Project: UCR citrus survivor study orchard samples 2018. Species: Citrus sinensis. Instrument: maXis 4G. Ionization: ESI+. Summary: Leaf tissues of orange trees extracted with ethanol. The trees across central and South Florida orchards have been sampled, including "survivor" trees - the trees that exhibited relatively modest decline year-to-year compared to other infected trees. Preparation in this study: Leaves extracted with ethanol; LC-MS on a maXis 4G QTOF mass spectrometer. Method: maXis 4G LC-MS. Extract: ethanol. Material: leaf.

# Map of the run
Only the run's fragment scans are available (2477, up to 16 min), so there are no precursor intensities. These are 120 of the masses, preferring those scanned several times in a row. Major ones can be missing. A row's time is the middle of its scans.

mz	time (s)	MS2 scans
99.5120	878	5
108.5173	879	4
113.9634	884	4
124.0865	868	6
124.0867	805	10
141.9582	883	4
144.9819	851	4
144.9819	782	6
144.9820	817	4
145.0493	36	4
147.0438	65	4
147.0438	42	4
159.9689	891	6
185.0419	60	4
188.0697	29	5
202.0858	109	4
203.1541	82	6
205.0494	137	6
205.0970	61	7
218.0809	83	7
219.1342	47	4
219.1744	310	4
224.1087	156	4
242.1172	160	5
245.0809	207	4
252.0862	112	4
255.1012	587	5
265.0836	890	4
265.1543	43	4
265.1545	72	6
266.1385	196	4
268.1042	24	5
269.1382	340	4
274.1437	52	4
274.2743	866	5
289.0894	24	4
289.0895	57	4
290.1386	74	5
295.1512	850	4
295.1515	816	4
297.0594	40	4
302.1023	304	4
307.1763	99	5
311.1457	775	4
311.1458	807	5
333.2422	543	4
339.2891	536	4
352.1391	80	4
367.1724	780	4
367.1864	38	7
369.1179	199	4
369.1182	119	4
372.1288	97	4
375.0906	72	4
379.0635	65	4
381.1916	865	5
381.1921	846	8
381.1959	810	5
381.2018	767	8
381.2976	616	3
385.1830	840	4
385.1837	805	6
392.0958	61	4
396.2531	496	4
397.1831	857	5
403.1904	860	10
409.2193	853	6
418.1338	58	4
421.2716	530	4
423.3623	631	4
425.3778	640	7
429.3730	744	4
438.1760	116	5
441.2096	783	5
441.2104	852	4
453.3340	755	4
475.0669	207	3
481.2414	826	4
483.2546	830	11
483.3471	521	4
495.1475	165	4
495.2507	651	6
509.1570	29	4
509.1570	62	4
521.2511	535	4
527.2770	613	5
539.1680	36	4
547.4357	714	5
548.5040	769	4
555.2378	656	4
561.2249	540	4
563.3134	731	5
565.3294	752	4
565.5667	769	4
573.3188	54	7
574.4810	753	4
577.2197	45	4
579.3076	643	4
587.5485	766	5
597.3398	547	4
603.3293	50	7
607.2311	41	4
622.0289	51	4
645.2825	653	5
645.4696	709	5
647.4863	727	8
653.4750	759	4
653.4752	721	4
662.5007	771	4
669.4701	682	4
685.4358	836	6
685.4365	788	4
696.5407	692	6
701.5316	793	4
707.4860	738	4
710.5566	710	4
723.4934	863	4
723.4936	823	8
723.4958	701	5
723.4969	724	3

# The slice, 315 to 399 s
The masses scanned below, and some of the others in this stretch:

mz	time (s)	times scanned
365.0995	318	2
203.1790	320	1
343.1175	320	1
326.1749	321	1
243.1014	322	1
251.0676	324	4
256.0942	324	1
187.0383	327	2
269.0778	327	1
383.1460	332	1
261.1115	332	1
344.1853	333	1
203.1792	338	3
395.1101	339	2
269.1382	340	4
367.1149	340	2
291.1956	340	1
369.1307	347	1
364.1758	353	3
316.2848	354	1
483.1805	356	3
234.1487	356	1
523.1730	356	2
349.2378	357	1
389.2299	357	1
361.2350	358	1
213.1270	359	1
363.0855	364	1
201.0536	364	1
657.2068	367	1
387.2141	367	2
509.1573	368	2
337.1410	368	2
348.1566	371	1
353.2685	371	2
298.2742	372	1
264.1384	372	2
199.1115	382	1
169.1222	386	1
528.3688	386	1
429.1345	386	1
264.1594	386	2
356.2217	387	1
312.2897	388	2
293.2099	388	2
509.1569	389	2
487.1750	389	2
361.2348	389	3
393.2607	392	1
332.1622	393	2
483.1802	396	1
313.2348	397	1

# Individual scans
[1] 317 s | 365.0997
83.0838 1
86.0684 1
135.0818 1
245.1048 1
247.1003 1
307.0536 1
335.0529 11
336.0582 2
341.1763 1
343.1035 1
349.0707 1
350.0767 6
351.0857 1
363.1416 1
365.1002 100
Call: Likely formula C19H18O6 ([M+Na]+, ion C19H18NaO6+). This scan alone may not settle the call.
Fragment ions: 365.1002 precursor | 350.0767 C18H15NaO6+• | 335.0529 C17H12NaO6+ (loss of C2H6)

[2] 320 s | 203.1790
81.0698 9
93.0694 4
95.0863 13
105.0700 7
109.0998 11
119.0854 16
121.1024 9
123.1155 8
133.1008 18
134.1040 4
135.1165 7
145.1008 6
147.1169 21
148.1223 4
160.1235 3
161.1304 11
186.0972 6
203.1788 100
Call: Composition C15H23+; not identified further.
Fragment ions: 203.1788 precursor | 160.1235 C12H16+• | 147.1169 C11H15+ (loss of C4H8) | 145.1008 C11H13+ (loss of C4H10) | 135.1165 C10H15+ (loss of C5H8) | 133.1008 C10H13+ (loss of C5H10) | 119.0854 C9H11+ (loss of C6H12) | 105.0700 C8H9+ (loss of C7H14) | 95.0863 C7H11+ | 93.0694 C7H9+ | 81.0698 C6H9+

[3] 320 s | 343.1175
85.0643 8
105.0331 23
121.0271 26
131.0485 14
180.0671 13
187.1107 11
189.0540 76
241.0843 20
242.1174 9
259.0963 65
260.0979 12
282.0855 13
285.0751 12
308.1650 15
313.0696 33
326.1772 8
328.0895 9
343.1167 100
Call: Comes out with scan 1, and the two masses fit one molecule, C19H18O6, as [M+Na]+ there and [M+H]+ here. So this ion is probably C19H19O6+.
Fragment ions: 343.1167 precursor | 313.0696 C17H13O6+ (loss of C2H6) | 285.0751 C16H13O5+ (loss of C3H6O) | 259.0963 C15H15O4+ (loss of C4H4O2) | 241.0843 C15H13O3+ | 189.0540 C11H9O3+ | 187.1107 C13H15O+ | 131.0485 C9H7O+ | 105.0331 C7H5O+ | 85.0643 C5H9O+

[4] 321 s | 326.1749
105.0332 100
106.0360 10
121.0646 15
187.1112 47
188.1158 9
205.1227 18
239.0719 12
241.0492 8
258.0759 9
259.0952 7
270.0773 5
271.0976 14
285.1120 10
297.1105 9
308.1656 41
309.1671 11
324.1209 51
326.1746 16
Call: Best ion formula, uncertain: C20H24NO3+. This ion alone may not settle the call.
Fragment ions: 326.1746 precursor | 205.1227 C13H17O2+ | 187.1112 C13H15O+ | 121.0646 C8H9O+ | 105.0332 C7H5O+

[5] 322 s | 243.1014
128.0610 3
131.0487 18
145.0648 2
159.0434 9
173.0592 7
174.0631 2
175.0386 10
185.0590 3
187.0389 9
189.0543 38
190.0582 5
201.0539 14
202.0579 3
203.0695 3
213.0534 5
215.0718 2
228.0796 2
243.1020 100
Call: Composition C15H15O3+; not identified further. Likely class: Coumarins and derivatives.
Fragment ions: 243.1020 precursor | 213.0534 C13H9O3+ (loss of C2H6) | 203.0695 C12H11O3+ (loss of C3H4) | 201.0539 C12H9O3+ (loss of C3H6) | 189.0543 C11H9O3+ (loss of C4H6) | 187.0389 C11H7O3+ (loss of C4H8) | 185.0590 C12H9O2+ (loss of C3H6O) | 175.0386 C10H7O3+ (loss of C5H8) | 173.0592 C11H9O2+ (loss of C4H6O) | 159.0434 C10H7O2+ (loss of C5H8O) | 145.0648 C10H9O+ (loss of C5H6O2) | 131.0487 C9H7O+

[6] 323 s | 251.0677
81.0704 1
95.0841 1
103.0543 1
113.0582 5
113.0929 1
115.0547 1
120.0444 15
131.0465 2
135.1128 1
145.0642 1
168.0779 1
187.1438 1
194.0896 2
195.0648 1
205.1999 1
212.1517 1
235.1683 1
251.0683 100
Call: Composition C14H12NaO3+; not identified further. This ion alone may not settle the call.

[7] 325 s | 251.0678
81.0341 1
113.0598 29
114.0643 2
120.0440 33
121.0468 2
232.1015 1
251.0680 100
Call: Composition C14H12NaO3+; not identified further. This ion alone may not settle the call.

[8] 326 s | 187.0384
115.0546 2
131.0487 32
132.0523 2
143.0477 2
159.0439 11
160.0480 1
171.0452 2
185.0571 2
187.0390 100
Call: Tentatively angelicin, O=c1ccc2ccc3occc3c2o1 or a related isomer (C11H6O3, [M+H]+). This scan alone may not settle the call.
Fragment ions: 187.0390 precursor | 159.0439 C10H7O2+ (loss of CO) | 131.0487 C9H7O+ (loss of C2O2) | 115.0546 C9H7+ (loss of C2O3)
Chance of each structure for C11H6O3 [M+H]+: O=c1cc2ccoc3ccoc(c1)c23 4% | angelicin, O=c1ccc2ccc3occc3c2o1 4% | furo[2,3-g]chromen-6-one, O=c1ccc2cc3occc3cc2o1 3% | Psoralen, O=c1ccc2cc3ccoc3cc2o1 3% | Bakuchicin, O=c1ccc2c(ccc3ccoc32)o1 3% | something else 83%

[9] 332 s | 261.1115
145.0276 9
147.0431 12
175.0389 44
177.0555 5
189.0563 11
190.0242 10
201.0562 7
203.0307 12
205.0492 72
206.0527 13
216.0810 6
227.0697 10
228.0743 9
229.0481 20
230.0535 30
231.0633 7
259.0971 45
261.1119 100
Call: Composition C15H17O4+; not identified further. This scan alone may not settle the call.

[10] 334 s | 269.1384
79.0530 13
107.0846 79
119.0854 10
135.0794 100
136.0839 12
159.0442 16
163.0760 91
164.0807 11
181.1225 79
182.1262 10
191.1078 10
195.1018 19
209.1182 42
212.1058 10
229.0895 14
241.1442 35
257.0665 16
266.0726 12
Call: Best ion formula, uncertain: C14H21O5+. This scan alone may not settle the call.
Fragment ions: 195.1018 C11H15O3+ (loss of C3H6O2) | 181.1225 C11H17O2+ (loss of C3H4O3) | 135.0794 C9H11O+ | 119.0854 C9H11+ | 107.0846 C8H11+

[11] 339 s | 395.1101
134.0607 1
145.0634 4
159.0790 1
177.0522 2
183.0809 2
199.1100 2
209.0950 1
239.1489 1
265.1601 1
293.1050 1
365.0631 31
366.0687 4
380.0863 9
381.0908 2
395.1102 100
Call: Likely Tangeritin, COc1ccc(-c2cc(=O)c3c(OC)c(OC)c(OC)c(OC)c3o2)cc1 or a close isomer (C20H20O7, [M+Na]+). Likely class: Flavonoids.
Fragment ions: 395.1102 precursor | 380.0863 C19H17NaO7+• | 365.0631 C18H14NaO7+ (loss of C2H6) | 183.0809 C13H11O+ | 177.0522 C8H10NaO3+
Chance of each structure for C20H20O7 [M+Na]+: Tangeritin, COc1ccc(-c2cc(=O)c3c(OC)c(OC)c(OC)c(OC)c3o2)cc1 37% | 5,6,7,8-tetramethoxy-2-(2-methoxyphenyl)chromen-4-one, COc1ccccc1-c1cc(=O)c2c(OC)c(OC)c(OC)c(OC)c2o1 5% | Sinensetin, COc1ccc(-c2cc(=O)c3c(OC)c(OC)c(OC)cc3o2)cc1OC 4% | something else 54%

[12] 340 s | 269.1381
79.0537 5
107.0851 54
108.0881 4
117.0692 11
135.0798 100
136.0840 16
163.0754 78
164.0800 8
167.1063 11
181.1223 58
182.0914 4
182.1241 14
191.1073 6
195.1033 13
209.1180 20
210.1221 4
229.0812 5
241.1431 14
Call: Composition C14H21O5+; not identified further.
Fragment ions: 241.1431 C13H21O4+ (loss of CO) | 181.1223 C11H17O2+ (loss of C3H4O3) | 167.1063 C10H15O2+ | 163.0754 C10H11O2+ | 135.0798 C9H11O+ | 117.0692 C9H9+ | 107.0851 C8H11+ | 79.0537 C6H7+

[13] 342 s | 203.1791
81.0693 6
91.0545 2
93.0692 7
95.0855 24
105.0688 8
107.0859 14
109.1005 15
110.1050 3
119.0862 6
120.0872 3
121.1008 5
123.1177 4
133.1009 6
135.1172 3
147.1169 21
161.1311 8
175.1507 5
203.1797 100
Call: Composition C15H23+; not identified further.
Fragment ions: 203.1797 precursor | 161.1311 C12H17+ (loss of C3H6) | 147.1169 C11H15+ (loss of C4H8) | 135.1172 C10H15+ (loss of C5H8) | 133.1009 C10H13+ (loss of C5H10) | 121.1008 C9H13+ (loss of C6H10) | 119.0862 C9H11+ (loss of C6H12) | 109.1005 C8H13+ (loss of C7H10) | 107.0859 C8H11+ (loss of C7H12) | 105.0688 C8H9+ (loss of C7H14) | 95.0855 C7H11+ | 93.0692 C7H9+ | 91.0545 C7H7+ | 81.0693 C6H9+

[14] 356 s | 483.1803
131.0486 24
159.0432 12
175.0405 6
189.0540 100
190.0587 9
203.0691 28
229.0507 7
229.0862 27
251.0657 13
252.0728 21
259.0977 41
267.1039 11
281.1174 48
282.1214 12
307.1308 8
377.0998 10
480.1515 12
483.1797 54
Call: Likely formula C30H26O6 ([M+H]+, ion C30H27O6+). Likely class: Coumarins and derivatives.
Fragment ions: 483.1797 precursor | 377.0998 C22H17O6+ | 307.1308 C20H19O3+ | 281.1174 C18H17O3+ | 229.0862 C14H13O3+ | 203.0691 C12H11O3+ | 189.0540 C11H9O3+ | 159.0432 C10H7O2+ | 131.0486 C9H7O+

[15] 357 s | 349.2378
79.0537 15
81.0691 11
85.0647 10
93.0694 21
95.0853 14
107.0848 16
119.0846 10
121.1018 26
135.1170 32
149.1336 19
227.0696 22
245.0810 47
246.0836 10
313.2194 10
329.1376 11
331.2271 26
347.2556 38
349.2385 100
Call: Best ion formula, uncertain: C21H33O4+. This scan alone may not settle the call.
Fragment ions: 349.2385 precursor | 331.2271 C21H31O3+ (loss of H2O) | 135.1170 C10H15+ | 121.1018 C9H13+ | 119.0846 C9H11+ | 107.0848 C8H11+ | 95.0853 C7H11+ | 93.0694 C7H9+ | 85.0647 C5H9O+ | 81.0691 C6H9+ | 79.0537 C6H7+
Chance of each structure for C21H32O4 [M+H]+: Alfadolone, CC12CC(=O)C3C(CCC4CC(O)CCC43C)C1CCC2C(=O)CO 47% | something else 53%

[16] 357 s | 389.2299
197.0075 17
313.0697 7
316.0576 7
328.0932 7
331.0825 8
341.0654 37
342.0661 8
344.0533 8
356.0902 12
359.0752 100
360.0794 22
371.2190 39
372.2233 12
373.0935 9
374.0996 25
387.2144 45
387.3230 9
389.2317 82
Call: Best ion formula, uncertain: C21H34NaO5+.

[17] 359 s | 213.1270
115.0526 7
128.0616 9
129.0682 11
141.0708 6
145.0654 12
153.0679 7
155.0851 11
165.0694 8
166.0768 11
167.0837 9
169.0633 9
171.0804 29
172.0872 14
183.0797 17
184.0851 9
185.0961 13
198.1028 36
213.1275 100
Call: Composition C15H17O+; not identified further.
Fragment ions: 213.1275 precursor | 198.1028 C14H14O+• | 185.0961 C13H13O+ (loss of C2H4) | 183.0797 C13H11O+ (loss of C2H6) | 172.0872 C12H12O+• | 171.0804 C12H11O+ (loss of C3H6) | 166.0768 C13H10+• | 165.0694 C13H9+ | 155.0851 C12H11+ (loss of C3H6O) | 145.0654 C10H9O+ (loss of C5H8) | 128.0616 C10H8+•

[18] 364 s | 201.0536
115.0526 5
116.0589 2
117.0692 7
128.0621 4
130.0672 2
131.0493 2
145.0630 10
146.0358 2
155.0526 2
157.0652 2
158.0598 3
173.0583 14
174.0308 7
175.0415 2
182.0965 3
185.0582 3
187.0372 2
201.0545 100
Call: Best ion formula, uncertain: C12H9O3+. May be an in-source fragment.

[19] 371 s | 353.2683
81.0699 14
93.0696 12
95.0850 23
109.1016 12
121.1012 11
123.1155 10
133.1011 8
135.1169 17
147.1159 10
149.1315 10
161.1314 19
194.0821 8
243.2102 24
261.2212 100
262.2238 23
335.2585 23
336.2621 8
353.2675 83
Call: Likely formula C21H36O4 ([M+H]+, ion C21H37O4+). Likely class: Fatty Acyls.
Fragment ions: 353.2675 precursor | 335.2585 C21H35O3+ (loss of H2O) | 261.2212 C18H29O+ (loss of C3H8O3) | 243.2102 C18H27+ | 161.1314 C12H17+ | 149.1315 C11H17+ | 147.1159 C11H15+ | 135.1169 C10H15+ | 133.1011 C10H13+ | 121.1012 C9H13+ | 109.1016 C8H13+ | 95.0850 C7H11+ | 93.0696 C7H9+ | 81.0699 C6H9+

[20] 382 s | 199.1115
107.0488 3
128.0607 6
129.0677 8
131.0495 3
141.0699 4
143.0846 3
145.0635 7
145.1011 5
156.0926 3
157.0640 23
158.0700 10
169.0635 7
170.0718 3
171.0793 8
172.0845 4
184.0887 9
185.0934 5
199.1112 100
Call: Composition C14H15O+; not identified further.
Fragment ions: 199.1112 precursor | 184.0887 C13H12O+• | 171.0793 C12H11O+ (loss of C2H4) | 170.0718 C12H10O+• | 169.0635 C12H9O+ (loss of C2H6) | 157.0640 C11H9O+ (loss of C3H6) | 156.0926 C12H12+• | 145.1011 C11H13+ (loss of C3H2O) | 145.0635 C10H9O+ (loss of C4H6) | 143.0846 C11H11+ (loss of C3H4O) | 141.0699 C11H9+ (loss of C3H6O) | 131.0495 C9H7O+ (loss of C5H8) | 107.0488 C7H7O+ (loss of C7H8)

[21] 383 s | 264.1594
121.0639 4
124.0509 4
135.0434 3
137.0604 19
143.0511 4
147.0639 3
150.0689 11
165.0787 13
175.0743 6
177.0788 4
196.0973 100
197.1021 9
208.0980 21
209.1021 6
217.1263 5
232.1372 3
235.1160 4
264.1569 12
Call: Composition C15H22NO3+; not identified further. This scan alone may not settle the call.
Fragment ions: 264.1569 precursor | 196.0973 C10H14NO3+ (loss of C5H8) | 175.0743 C11H11O2+ (loss of C4H11NO) | 165.0787 C9H11NO2+• | 137.0604 C8H9O2+

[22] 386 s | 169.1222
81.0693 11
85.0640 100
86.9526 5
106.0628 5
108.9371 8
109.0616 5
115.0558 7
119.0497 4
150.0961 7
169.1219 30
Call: Composition C10H17O2+; not identified further. This scan alone may not settle the call.
Fragment ions: 169.1219 precursor | 85.0640 C5H9O+ (loss of C5H8O) | 81.0693 C6H9+ (loss of C4H8O2)

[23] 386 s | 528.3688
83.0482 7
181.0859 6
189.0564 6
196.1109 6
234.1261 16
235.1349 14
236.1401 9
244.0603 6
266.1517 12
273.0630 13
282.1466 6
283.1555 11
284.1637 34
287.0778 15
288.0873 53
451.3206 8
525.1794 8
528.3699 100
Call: Best ion formula, uncertain: C32H50NO5+. This scan alone may not settle the call.
Fragment ions: 528.3699 precursor | 451.3206 C30H43O3+ (loss of C2H7NO2) | 288.0873 C15H14NO5+ | 284.1637 C18H22NO2+ | 283.1555 C18H21NO2+• | 282.1466 C15H22O5+• | 266.1517 C15H22O4+• | 244.0603 C13H10NO4+ | 236.1401 C14H20O3+• | 235.1349 C17H17N+• | 234.1261 C17H16N+ | 196.1109 C14H14N+ | 181.0859 C10H13O3+ | 83.0482 C5H7O+

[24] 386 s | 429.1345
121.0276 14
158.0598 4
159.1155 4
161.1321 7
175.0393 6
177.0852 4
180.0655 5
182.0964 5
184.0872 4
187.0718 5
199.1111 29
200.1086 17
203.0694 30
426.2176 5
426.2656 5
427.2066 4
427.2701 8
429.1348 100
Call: Low-mass fragments fit 161.1321 C12H17+. Formula: undetermined. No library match.

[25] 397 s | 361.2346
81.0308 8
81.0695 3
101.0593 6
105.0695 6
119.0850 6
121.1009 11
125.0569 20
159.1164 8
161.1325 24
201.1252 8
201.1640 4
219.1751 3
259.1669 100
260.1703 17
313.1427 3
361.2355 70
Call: Likely formula C20H34O4 ([M+Na]+, ion C20H34NaO4+). Likely class: Prenol lipids.
Fragment ions: 361.2355 precursor | 259.1669 C15H24NaO2+ | 201.1252 C12H18NaO+ | 161.1325 C12H17+ | 159.1164 C12H15+ | 125.0569 C5H10NaO2+ | 121.1009 C9H13+ | 119.0850 C9H11+ | 105.0695 C8H9+ | 101.0593 C5H9O2+ | 81.0308 C3H6NaO+

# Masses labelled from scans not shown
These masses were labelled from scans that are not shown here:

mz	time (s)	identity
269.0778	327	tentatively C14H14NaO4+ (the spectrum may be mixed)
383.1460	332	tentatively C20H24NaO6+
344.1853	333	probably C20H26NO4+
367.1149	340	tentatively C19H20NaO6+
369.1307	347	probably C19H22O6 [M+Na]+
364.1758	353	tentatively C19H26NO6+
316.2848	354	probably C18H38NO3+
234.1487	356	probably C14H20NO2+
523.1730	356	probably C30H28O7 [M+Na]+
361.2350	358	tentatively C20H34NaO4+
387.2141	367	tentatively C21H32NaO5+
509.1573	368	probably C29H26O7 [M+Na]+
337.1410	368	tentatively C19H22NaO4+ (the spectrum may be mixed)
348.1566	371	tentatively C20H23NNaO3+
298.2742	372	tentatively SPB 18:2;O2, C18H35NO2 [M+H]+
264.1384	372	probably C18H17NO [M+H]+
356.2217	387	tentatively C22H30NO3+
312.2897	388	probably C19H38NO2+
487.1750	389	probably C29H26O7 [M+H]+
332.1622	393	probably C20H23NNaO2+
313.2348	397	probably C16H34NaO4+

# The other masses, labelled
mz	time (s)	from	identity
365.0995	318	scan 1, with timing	probably [M+Na]+ of the molecule that gives 343.1175 (C19H18O6)
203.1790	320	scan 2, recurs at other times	C15H23+ (perhaps background, or a peak's tail)
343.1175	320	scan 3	probably C19H18O6 [M+H]+
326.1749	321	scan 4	tentatively C20H24NO3+
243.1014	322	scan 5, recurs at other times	C15H15O3+ (perhaps background, or a peak's tail)
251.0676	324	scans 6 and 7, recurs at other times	probably C14H12NaO3+ (perhaps background, or a peak's tail)
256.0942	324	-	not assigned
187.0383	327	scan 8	tentatively angelicin or an isomer, C11H6O3 [M+H]+
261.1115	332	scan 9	probably C15H17O4+
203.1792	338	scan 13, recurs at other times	C15H23+ (perhaps background, or a peak's tail)
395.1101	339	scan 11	likely Tangeritin or an isomer, C20H20O7 [M+Na]+
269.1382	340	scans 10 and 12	tentatively C14H21O5+
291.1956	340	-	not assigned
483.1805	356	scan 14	probably C30H26O6 [M+H]+
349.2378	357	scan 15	tentatively C21H33O4+
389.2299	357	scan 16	tentatively C21H34NaO5+
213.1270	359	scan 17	C15H17O+
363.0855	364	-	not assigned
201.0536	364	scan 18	tentatively C12H9O3+
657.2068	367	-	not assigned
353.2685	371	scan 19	probably C21H36O4 [M+H]+
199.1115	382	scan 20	C14H15O+
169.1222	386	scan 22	probably C10H17O2+
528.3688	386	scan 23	tentatively C32H50NO5+
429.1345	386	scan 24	not assigned
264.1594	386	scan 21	probably C15H22NO3+
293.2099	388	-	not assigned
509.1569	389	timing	probably [M+Na]+ of the molecule that gives 487.1750 (C29H26O7)
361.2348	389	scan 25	probably C20H34O4 [M+Na]+
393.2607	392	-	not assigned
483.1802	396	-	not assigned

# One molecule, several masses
- At 320 s, 2 masses probably come from one molecule, C19H18O6: 343.1175 [M+H]+ and 365.0995 [M+Na]+.
- At 389 s, 2 masses probably come from one molecule, C29H26O7: 487.1750 [M+H]+ and 509.1569 [M+Na]+.